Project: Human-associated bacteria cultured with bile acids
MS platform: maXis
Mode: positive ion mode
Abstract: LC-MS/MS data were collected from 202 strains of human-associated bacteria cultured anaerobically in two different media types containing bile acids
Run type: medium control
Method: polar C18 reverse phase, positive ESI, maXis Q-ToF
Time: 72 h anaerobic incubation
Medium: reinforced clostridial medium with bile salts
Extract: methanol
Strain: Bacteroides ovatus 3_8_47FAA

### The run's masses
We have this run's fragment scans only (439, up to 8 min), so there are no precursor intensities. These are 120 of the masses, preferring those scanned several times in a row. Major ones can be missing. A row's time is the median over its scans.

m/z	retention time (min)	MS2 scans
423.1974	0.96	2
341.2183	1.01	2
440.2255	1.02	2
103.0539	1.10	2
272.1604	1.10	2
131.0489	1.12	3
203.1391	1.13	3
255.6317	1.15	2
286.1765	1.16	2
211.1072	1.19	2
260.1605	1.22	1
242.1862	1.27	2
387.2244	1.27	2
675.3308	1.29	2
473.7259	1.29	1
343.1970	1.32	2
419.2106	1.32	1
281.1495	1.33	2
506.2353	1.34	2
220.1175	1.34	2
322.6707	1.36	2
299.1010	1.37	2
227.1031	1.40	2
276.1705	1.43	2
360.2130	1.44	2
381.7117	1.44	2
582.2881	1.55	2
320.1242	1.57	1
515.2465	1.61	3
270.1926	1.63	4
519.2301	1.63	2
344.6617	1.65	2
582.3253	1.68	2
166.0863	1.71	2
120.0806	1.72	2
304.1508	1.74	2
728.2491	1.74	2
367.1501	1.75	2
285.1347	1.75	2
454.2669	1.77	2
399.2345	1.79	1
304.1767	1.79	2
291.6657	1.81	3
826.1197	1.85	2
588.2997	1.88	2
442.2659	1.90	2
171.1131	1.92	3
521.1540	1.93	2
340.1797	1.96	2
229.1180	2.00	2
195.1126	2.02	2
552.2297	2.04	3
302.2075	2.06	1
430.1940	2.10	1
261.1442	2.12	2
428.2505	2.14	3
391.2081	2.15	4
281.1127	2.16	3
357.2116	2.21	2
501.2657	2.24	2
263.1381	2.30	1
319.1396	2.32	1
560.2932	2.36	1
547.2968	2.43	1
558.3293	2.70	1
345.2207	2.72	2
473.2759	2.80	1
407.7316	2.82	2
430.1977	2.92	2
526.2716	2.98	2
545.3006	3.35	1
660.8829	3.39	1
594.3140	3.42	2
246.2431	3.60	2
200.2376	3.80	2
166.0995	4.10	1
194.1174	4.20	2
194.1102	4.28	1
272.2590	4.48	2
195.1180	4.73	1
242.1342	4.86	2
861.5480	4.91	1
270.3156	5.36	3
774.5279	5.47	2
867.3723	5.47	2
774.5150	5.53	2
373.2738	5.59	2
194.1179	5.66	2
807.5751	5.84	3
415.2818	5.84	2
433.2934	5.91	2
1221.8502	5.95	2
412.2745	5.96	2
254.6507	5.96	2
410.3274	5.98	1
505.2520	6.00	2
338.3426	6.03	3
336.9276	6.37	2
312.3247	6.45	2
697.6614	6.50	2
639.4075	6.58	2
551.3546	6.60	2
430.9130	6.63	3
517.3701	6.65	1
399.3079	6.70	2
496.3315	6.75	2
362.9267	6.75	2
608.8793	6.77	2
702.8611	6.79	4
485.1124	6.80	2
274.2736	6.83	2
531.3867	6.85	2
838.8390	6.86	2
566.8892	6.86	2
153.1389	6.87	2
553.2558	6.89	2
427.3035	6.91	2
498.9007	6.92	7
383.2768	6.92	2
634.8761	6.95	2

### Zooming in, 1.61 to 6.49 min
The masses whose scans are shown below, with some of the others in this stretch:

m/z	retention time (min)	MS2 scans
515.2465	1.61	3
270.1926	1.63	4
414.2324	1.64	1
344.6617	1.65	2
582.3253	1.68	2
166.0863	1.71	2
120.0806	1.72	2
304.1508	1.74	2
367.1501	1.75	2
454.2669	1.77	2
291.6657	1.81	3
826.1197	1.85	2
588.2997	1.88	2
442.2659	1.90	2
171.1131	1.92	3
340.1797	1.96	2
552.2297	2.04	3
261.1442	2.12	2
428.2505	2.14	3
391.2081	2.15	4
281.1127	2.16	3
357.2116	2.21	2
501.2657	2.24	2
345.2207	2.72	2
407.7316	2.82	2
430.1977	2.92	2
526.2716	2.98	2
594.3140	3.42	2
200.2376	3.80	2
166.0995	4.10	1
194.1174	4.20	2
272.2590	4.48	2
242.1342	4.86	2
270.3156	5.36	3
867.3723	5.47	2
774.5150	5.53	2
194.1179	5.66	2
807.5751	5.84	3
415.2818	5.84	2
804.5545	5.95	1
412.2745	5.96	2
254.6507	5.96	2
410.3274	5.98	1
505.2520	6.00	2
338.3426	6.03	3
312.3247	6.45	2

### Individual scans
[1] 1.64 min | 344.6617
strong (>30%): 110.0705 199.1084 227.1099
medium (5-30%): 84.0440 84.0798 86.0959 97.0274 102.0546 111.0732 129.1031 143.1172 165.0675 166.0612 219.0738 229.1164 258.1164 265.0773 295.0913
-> By mass alone: 129.1031 C6H13N2O+, 110.0705 C5H8N3+, 102.0546 C4H8NO2+, 86.0959 C5H12N+, 84.0798 C5H10N+, 84.0440 C4H6NO+. Often a marker: 110.0705 (histidine immonium); isomers are possible.

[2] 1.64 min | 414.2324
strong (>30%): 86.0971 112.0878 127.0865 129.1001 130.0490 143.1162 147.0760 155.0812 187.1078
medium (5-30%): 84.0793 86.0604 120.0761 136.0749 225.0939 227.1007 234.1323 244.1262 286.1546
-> Tentative composition C18H32N5O6+. A better scan would help confirm this. Estimated probability 0.73.
Fragment ions: 86.0604: C4H8NO+ | 86.0971: C5H12N+ | 112.0878: C5H10N3+ | 120.0761: C3H10N3O2+ | 127.0865: C6H11N2O+ | 130.0490: C5H8NO3+ | 136.0749: C8H10NO+ | 147.0760: C5H11N2O3+ | 155.0812: C7H11N2O2+ | 187.1078: C8H15N2O3+ | 227.1007: C8H13N5O3+• | 244.1262: C5H18N5O6+ | 286.1546: C16H20N3O2+

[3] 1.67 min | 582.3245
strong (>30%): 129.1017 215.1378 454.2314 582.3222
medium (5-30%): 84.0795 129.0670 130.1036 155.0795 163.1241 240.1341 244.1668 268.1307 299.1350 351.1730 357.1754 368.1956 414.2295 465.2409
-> Likely formula C26H43N7O8 ([M+H]+, ion C26H44N7O8+). Estimated probability 0.79.
Fragment ions: 129.1017: C6H13N2O+ | 240.1341: C11H18N3O3+ | 299.1350: C12H19N4O5+ | 368.1956: C18H28N2O6+• | 582.3222: C26H44N7O8+ precursor
Structure candidates for C26H43N7O8 [M+H]+, most likely first: CC(C)C(NC(=O)C1CCCN1C(=O)C(CCCCN)NC(=O)C(CCC(N)=O)NC(=O)C1CCC(=O)N1)C(=O)O (in silico): 0.14 | not listed: 0.86

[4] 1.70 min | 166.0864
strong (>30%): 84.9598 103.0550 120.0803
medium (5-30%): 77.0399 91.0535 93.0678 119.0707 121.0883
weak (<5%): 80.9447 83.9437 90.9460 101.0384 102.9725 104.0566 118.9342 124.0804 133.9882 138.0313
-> Likely Phenylalanine, NC(Cc1ccccc1)C(=O)O (C9H11NO2, [M+H]+). Estimated probability 0.87.
Fragment ions: 91.0535: C7H7+ benzyl/tropylium | 103.0550: C8H7+ loss of CH5NO2 | 120.0803: C8H10N+ phenylalanine immonium
Structure candidates for C9H11NO2 [M+H]+, most likely first: Phenylalanine, NC(Cc1ccccc1)C(=O)O: 0.87 | not listed: 0.13

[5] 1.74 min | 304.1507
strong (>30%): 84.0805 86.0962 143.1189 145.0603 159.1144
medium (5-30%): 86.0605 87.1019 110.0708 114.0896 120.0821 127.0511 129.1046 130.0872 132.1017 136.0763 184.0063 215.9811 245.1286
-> Tentative composition C12H22N3O6+. Estimated probability 0.53.
Fragment ions: 84.0805: C5H10N+ | 86.0605: C4H8NO+ | 86.0962: C5H12N+ | 110.0708: C5H8N3+ | 127.0511: C5H7N2O2+ | 130.0872: C6H12NO2+ | 132.1017: C6H14NO2+ | 136.0763: C8H10NO+ | 145.0603: C5H9N2O3+
Structure candidates for C12H21N3O6 [M+H]+, most likely first: Asp-Gly-Leu, CC(C)CC(NC(=O)CNC(=O)C(N)CC(=O)O)C(=O)O: 0.15 | Asp-Gly-Ile, CCC(C)C(NC(=O)CNC(=O)C(N)CC(=O)O)C(=O)O: 0.09 | Gly-Asp-Ile, CCC(C)C(NC(=O)C(CC(=O)O)NC(=O)CN)C(=O)O: 0.07 | Gly-Asp-Leu, CC(C)CC(NC(=O)C(CC(=O)O)NC(=O)CN)C(=O)O: 0.03 | not listed: 0.66

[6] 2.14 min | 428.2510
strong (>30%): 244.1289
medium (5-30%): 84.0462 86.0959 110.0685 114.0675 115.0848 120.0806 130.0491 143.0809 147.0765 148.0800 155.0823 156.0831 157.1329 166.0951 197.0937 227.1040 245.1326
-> Likely formula C19H33N5O6 ([M+H]+, ion C19H34N5O6+). A better scan would help confirm this. Estimated probability 0.87.
Fragment ions: 86.0959: C5H12N+ | 120.0806: C8H10N+ | 130.0491: C5H8NO3+ | 143.0809: C6H11N2O2+ | 147.0765: C5H11N2O3+ | 155.0823: C7H11N2O2+ | 157.1329: C8H17N2O+ | 227.1040: C13H13N3O+• | 244.1289: C10H18N3O4+
Structure candidates for C19H33N5O6 [M+H]+, most likely first: CCC(C)C(NC(=O)C(C)N)C(=O)N1CCCC1C(=O)NC(CCC(N)=O)C(=O)O (in silico): 0.11 | CC(C)CC(NC(=O)C(C)N)C(=O)N1CCCC1C(=O)NC(CCC(N)=O)C(=O)O (in silico): 0.07 | not listed: 0.82

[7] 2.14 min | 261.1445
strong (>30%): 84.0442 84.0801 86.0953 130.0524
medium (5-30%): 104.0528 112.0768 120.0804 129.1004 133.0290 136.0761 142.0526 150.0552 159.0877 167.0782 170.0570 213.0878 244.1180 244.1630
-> Tentative composition C11H21N2O5+. Estimated probability 0.53.
Fragment ions: 84.0442: C4H6NO+ | 84.0801: C5H10N+ | 120.0804: C8H10N+ | 130.0524: C8H6N2+• | 133.0290: C8H5O2+ | 136.0761: C8H10NO+ | 142.0526: C9H6N2+• | 150.0552: C8H8NO2+ | 213.0878: C9H13N2O4+ | 244.1180: C11H18NO5+ loss of NH3
Structure candidates for C11H20N2O5 [M+H]+, most likely first: gamma-Glu-Ile, CCC(C)C(NC(=O)CCC(N)C(=O)O)C(=O)O: 0.21 | 2-[[(4S)-4-amino-4-carboxybutanoyl]amino]hexanoic acid, CCCCC(NC(=O)CCC(N)C(=O)O)C(=O)O: 0.08 | not listed: 0.71

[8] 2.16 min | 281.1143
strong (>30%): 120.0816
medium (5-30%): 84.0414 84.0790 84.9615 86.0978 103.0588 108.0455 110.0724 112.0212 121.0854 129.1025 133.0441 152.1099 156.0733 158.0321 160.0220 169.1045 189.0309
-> Likely formula C13H16N2O5 ([M+H]+, ion C13H17N2O5+). Estimated probability 0.74.
Fragment ions: 120.0816: C8H10N+ | 129.1025: C6H13N2O+
Structure candidates for C13H16N2O5 [M+H]+, most likely first: H-phe-asp-oh, NC(Cc1ccccc1)C(=O)NC(CC(=O)O)C(=O)O: 0.39 | Asp-Phe, NC(CC(=O)O)C(=O)NC(Cc1ccccc1)C(=O)O: 0.08 | not listed: 0.53

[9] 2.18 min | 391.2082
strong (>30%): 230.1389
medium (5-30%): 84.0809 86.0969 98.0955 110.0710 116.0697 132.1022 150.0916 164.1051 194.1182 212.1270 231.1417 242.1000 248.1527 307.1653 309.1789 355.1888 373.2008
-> Likely formula C17H30N2O8 ([M+H]+, ion C17H31N2O8+). A better scan would help confirm this. Estimated probability 0.87.
Fragment ions: 84.0809: C5H10N+ | 86.0969: C5H12N+ | 98.0955: C6H12N+ | 116.0697: C5H10NO2+ | 132.1022: C6H14NO2+ | 150.0916: C9H12NO+ | 194.1182: C11H16NO2+ | 212.1270: C11H18NO3+ | 230.1389: C11H20NO4+ | 307.1653: C16H23N2O4+
Structure candidates for C17H30N2O8 [M+H]+, most likely first: CC(C)CC(NCC(=O)C(O)C(O)C(O)CO)C(=O)N1CCCC1C(=O)O (in silico): 0.16 | not listed: 0.84

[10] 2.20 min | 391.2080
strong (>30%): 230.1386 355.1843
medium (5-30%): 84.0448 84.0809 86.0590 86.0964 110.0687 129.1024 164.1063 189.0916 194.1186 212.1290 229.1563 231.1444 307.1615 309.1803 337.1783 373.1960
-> Likely formula C17H30N2O8 ([M+H]+, ion C17H31N2O8+). Estimated probability 0.89. Likely class: Carboxylic acids and derivatives.
Fragment ions: 84.0448: C4H6NO+ | 84.0809: C5H10N+ | 86.0964: C5H12N+ | 129.1024: C6H13N2O+ | 164.1063: C10H14NO+ | 189.0916: C12H13O2+ | 194.1186: C11H16NO2+ | 212.1290: C11H18NO3+ | 230.1386: C11H20NO4+ | 309.1803: C16H25N2O4+ | 355.1843: C17H27N2O6+ loss of 2 H2O | 373.1960: C17H29N2O7+ loss of H2O
Structure candidates for C17H30N2O8 [M+H]+, most likely first: CC(C)CC(NCC(=O)C(O)C(O)C(O)CO)C(=O)N1CCCC1C(=O)O (in silico): 0.17 | CCC(C)C(NCC(=O)C(O)C(O)C(O)CO)C(=O)N1CCCC1C(=O)O (in silico): 0.03 | not listed: 0.80

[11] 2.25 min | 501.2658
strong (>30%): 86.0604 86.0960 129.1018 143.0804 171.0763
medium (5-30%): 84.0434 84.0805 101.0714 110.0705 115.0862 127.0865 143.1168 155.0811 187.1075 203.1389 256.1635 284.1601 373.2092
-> Tentative composition C21H37N6O8+. A better scan would help confirm this. Estimated probability 0.72.
Fragment ions: 84.0805: C5H10N+ | 86.0604: C4H8NO+ | 86.0960: C5H12N+ | 101.0714: C4H9N2O+ | 110.0705: C5H8N3+ | 115.0862: C5H11N2O+ | 127.0865: C6H11N2O+ | 129.1018: C6H13N2O+ | 155.0811: C7H11N2O2+ | 171.0763: C7H11N2O3+ | 187.1075: C8H15N2O3+ | 203.1389: C9H19N2O3+ | 256.1635: C10H20N6O2+• | 284.1601: C13H22N3O4+ | 373.2092: C16H29N4O6+

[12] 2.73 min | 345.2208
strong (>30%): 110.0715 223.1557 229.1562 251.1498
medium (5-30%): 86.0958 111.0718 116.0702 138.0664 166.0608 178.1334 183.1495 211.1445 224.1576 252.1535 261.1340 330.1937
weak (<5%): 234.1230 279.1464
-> Probably not a sample metabolite as such: magnesium adduct ion, MgC13H34N2O5Na+. Estimated probability 0.51.

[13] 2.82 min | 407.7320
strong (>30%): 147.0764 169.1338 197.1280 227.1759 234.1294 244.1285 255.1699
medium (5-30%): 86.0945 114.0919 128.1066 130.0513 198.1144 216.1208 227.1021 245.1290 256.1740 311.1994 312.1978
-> By mass alone: 169.1338 C9H17N2O+, 147.0764 C5H11N2O3+, 114.0919 C6H12NO+.

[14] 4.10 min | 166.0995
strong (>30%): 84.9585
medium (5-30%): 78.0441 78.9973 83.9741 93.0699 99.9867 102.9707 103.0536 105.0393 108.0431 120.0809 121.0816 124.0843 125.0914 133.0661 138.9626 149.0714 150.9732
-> By mass alone: 120.0809 C8H10N+, 93.0699 C7H9+. Often a marker: 120.0809 (phenylalanine immonium); isomers are possible.

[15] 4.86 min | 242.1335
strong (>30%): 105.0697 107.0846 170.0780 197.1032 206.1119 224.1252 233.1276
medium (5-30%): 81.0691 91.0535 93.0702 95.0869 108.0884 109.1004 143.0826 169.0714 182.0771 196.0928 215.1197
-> Neutral losses: 2 H2O to 206.1119, C2H6O to 196.0928. By mass alone: 105.0697 C8H9+, 93.0702 C7H9+.

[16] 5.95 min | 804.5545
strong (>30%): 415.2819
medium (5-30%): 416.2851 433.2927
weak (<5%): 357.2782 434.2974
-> Tentative composition C46H79NO8P+. Estimated probability 0.71. Likely class: Glycerophospholipids.
Fragment ions: 357.2782: C24H37O2+ | 433.2927: C26H41O5+

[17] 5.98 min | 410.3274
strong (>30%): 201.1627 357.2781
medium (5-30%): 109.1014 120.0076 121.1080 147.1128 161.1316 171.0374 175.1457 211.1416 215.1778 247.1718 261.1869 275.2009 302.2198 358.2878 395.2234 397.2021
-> Likely formula C24H40O4 ([M+NH4]+, ion C24H44NO4+). Estimated probability 0.72. Likely class: Steroids and steroid derivatives.
Fragment ions: 109.1014: C8H13+ | 161.1316: C12H17+ | 201.1627: C15H21+ | 357.2781: C24H37O2+ loss of 2 H2O + NH3 | 358.2878: C24H38O2+•
Structure candidates for C24H40O4 [M+NH4]+, most likely first: COC(=O)CC(C)C1CCC2C3C(O)CC4CC(O)CCC4(C)C3CCC12C: 0.04 | Hyodeoxycholic acid, CC(CCC(=O)O)C1CCC2C3CC(O)C4CC(O)CCC4(C)C3CCC12C: 0.04 | ChenoDeoxyCholic acid, CC(CCC(=O)O)C1CCC2C3C(O)CC4CC(O)CCC4(C)C3CCC12C: 0.04 | Deoxycholic acid, CC(CCC(=O)O)C1CCC2C3CCC4CC(O)CCC4(C)C3CC(O)C12C: 0.03 | not listed: 0.85

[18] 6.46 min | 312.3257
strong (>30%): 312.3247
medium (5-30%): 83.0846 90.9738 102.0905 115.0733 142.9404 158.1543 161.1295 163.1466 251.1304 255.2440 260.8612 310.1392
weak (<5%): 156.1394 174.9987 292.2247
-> Tentative composition C20H42NO+. A better scan would help confirm this.

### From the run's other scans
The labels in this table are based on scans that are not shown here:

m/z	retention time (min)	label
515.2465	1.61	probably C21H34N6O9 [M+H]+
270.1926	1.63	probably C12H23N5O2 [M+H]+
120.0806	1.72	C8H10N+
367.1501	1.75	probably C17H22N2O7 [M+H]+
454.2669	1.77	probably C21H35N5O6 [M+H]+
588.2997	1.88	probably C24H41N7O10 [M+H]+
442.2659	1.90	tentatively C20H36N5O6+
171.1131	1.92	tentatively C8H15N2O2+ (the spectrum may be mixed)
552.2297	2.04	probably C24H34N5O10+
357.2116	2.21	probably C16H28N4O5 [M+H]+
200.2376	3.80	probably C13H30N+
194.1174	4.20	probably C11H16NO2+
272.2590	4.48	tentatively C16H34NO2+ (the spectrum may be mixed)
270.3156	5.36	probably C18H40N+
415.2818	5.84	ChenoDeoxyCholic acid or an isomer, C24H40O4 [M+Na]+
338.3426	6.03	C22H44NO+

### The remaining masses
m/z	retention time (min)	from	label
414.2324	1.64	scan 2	tentatively C18H32N5O6+
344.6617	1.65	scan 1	unassigned
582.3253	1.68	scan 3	probably C26H43N7O8 [M+H]+
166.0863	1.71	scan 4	likely Phenylalanine, C9H11NO2 [M+H]+
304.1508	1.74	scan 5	tentatively C12H22N3O6+
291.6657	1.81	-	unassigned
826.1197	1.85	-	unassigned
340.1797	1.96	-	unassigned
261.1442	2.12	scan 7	tentatively C11H21N2O5+
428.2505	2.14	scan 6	probably C19H33N5O6 [M+H]+
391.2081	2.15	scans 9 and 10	probably C17H30N2O8 [M+H]+
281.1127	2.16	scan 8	probably C13H16N2O5 [M+H]+
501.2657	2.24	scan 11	tentatively C21H37N6O8+
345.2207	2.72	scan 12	probably a magnesium adduct ion
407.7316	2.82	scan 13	unassigned
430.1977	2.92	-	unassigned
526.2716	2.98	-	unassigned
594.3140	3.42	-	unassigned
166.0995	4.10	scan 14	unassigned
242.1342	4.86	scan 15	unassigned
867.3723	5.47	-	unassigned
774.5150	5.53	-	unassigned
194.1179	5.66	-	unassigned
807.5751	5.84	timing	probably [2M+Na]+ of the molecule that gives 415.2818 (ChenoDeoxyCholic acid or an isomer)
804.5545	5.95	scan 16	tentatively C46H79NO8P+
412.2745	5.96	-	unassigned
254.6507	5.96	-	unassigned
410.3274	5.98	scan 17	probably C24H40O4 [M+NH4]+
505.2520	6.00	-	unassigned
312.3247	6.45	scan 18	tentatively C20H42NO+

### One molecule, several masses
- At 5.84 min, 2 masses probably come from one molecule, ChenoDeoxyCholic acid or an isomer (C24H40O4): 415.2818 [M+Na]+ and 807.5751 [2M+Na]+.